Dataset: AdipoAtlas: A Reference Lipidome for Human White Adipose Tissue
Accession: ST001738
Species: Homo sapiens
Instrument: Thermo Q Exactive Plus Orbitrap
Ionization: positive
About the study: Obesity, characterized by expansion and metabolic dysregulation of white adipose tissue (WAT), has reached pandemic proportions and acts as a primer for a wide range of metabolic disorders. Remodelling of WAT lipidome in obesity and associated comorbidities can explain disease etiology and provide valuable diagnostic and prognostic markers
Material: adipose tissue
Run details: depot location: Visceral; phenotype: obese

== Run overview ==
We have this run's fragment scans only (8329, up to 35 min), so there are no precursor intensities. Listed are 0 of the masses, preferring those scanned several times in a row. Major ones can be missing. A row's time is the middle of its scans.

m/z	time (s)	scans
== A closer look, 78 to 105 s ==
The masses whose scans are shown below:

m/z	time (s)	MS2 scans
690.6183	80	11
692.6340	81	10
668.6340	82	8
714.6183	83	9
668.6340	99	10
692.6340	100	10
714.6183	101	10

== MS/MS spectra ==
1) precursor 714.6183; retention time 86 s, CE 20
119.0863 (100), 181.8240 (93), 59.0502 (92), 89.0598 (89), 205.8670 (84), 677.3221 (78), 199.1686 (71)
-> A weak lead: CE 22:6, C49H76O2, [M+NH4]+.
Fragment ions: m/z 59.0502 C3H7O+ | m/z 119.0863 C9H11+ | m/z 199.1686 C12H23O2+

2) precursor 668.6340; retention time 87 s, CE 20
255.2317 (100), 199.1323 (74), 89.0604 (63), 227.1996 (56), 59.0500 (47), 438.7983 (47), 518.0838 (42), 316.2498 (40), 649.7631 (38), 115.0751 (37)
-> Tentative composition C45H82NO2+.
Fragment ions: m/z 59.0500 C3H7O+ | m/z 115.0751 C6H11O2+ | m/z 227.1996 C14H27O2+ | m/z 255.2317 C16H31O2+

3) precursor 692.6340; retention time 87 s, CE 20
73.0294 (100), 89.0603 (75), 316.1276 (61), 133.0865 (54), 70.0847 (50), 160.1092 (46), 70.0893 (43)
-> Tentative composition C47H82NO2+. A better scan would help confirm this.

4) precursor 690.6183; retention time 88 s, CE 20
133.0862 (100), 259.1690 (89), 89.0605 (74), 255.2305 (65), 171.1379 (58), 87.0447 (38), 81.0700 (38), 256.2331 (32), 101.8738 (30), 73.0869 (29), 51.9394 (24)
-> Tentative composition C47H80NO2+. A better scan would help confirm this.
Structure candidates for C47H76O2 [M+NH4]+, most likely first: CCC=CCC=CCC=CCC=CCCCCCC(=O)OC1CCC2(C)C(=CCC3C2CCC2(C)C(C(C)CCC(C)C(C)C)CCC32)C1: 23% | SE 29:1/18:4, CCC=CCC=CCC=CCC=CCCCCC(=O)OC1CCC2(C)C(=CCC3C2CCC2(C)C(C(C)CCC(CC)C(C)C)CCC32)C1: 8% | none of these: 69%
Fragment ions: m/z 81.0700 C6H9+ | m/z 87.0447 C4H7O2+ | m/z 171.1379 C10H19O2+ | m/z 255.2305 C16H31O2+ | m/z 259.1690 C17H23O2+

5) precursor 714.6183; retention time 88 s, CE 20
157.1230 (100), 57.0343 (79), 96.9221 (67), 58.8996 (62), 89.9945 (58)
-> Tentative composition C49H80NO2+. A better scan would help confirm this. Some main peaks are unassigned, so the spectrum may be mixed.

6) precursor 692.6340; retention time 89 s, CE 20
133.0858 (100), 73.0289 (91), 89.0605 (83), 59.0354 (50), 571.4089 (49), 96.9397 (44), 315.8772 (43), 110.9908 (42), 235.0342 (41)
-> Tentative composition C47H82NO2+. A better scan would help confirm this. Some main peaks are unassigned, so the spectrum may be mixed.

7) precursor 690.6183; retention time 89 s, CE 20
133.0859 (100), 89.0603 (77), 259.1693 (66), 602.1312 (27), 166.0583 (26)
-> Tentative composition C47H80NO2+. A better scan would help confirm this. Some main peaks are unassigned, so the spectrum may be mixed.

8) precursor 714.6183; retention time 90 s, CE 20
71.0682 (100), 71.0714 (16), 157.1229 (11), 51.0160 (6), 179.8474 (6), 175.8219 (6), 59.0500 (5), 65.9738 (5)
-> Tentative composition C49H80NO2+. Some main peaks are unassigned, so the spectrum may be mixed.

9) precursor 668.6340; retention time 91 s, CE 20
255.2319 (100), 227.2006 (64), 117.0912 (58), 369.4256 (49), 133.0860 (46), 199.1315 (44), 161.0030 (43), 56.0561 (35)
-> A weak lead: CE 18:1, C45H78O2, [M+NH4]+.
Fragment ions: m/z 117.0912 C6H13O2+ | m/z 227.2006 C14H27O2+ | m/z 255.2319 C16H31O2+

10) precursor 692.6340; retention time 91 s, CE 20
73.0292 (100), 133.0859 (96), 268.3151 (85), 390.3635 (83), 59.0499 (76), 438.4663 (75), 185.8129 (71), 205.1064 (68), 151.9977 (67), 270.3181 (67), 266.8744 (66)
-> Tentative composition C47H82NO2+. A better scan would help confirm this. Some main peaks are unassigned, so the spectrum may be mixed.

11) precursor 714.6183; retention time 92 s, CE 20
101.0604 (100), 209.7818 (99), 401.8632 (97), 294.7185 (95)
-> Tentative composition C49H80NO2+. A better scan would help confirm this. Some main peaks are unassigned, so the spectrum may be mixed.

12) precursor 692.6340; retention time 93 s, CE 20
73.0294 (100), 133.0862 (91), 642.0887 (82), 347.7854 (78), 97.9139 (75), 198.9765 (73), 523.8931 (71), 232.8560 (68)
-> Tentative composition C47H82NO2+. A better scan would help confirm this. Some main peaks are unassigned, so the spectrum may be mixed.

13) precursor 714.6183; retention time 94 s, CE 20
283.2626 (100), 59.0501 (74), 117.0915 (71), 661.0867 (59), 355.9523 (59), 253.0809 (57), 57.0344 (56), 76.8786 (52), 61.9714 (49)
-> A weak lead: CE 22:6, C49H76O2, [M+NH4]+. A better scan would help confirm this.
Fragment ions: m/z 57.0344 C3H5O+ | m/z 59.0501 C3H7O+ | m/z 117.0915 C6H13O2+ | m/z 283.2626 C18H35O2+

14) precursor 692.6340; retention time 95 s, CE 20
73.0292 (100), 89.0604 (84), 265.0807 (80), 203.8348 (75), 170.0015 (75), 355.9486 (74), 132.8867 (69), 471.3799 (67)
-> Tentative composition C47H82NO2+. A better scan would help confirm this. Some main peaks are unassigned, so the spectrum may be mixed.

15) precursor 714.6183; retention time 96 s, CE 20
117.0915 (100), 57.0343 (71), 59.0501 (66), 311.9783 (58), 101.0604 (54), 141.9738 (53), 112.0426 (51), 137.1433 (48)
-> Tentative composition C47H81NNaO2+. This ion alone may not settle the call.
Fragment ions: m/z 57.0343 C3H5O+ | m/z 59.0501 C3H7O+ | m/z 101.0604 C5H9O2+ | m/z 117.0915 C6H13O2+

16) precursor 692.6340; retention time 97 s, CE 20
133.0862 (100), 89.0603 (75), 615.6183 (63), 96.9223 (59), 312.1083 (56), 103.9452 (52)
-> Tentative composition C47H82NO2+. A better scan would help confirm this. Some main peaks are unassigned, so the spectrum may be mixed.

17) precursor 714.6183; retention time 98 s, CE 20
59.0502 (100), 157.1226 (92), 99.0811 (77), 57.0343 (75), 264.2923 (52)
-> Tentative composition C47H81NNaO2+. This ion alone may not settle the call.
Fragment ions: m/z 57.0343 C3H5O+ | m/z 59.0502 C3H7O+ | m/z 99.0811 C6H11O+ | m/z 157.1226 C9H17O2+

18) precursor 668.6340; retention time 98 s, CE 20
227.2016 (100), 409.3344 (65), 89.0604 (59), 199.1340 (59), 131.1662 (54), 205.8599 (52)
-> Tentative composition C45H82NO2+.
Fragment ions: m/z 227.2016 C14H27O2+

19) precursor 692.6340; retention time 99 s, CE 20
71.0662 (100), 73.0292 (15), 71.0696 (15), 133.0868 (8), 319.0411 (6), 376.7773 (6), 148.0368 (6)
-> Tentative composition C47H82NO2+. A better scan would help confirm this. Some main peaks are unassigned, so the spectrum may be mixed.

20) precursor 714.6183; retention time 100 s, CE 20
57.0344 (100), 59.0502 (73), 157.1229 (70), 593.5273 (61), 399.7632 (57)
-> Tentative composition C47H81NNaO2+. This ion alone may not settle the call.
Fragment ions: m/z 57.0344 C3H5O+ | m/z 59.0502 C3H7O+ | m/z 157.1229 C9H17O2+

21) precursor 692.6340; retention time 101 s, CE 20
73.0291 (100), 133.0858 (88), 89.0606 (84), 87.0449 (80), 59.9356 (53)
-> Tentative composition C47H82NO2+. A better scan would help confirm this.
Fragment ions: m/z 73.0291 C3H5O2+ | m/z 87.0449 C4H7O2+

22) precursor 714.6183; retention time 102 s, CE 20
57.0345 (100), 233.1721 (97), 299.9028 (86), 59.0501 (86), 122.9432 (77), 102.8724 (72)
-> Tentative composition C47H81NNaO2+. This ion alone may not settle the call. Some main peaks are unassigned, so the spectrum may be mixed.

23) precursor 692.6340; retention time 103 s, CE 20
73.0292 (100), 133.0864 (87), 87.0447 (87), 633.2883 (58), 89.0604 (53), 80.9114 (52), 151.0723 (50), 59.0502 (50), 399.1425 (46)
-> Tentative composition C47H82NO2+. A better scan would help confirm this.

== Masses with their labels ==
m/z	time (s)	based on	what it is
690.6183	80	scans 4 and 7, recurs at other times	tentatively C47H80NO2+ (perhaps background, or a peak's tail)
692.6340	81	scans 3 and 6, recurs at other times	tentatively C47H82NO2+ (perhaps background, or a peak's tail)
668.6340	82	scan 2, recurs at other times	tentatively C45H82NO2+ (perhaps background, or a peak's tail)
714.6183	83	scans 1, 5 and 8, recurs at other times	tentatively CE 22:6, C49H76O2 [M+NH4]+ (perhaps background, or a peak's tail)
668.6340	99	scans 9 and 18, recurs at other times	tentatively CE 18:1, C45H78O2 [M+NH4]+ (perhaps background, or a peak's tail)
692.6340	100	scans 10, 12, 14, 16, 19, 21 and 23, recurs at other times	tentatively C47H82NO2+ (the spectrum may be mixed) (perhaps background, or a peak's tail)
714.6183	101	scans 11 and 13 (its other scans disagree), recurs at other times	tentatively CE 22:6, C49H76O2 [M+NH4]+ (perhaps background, or a peak's tail)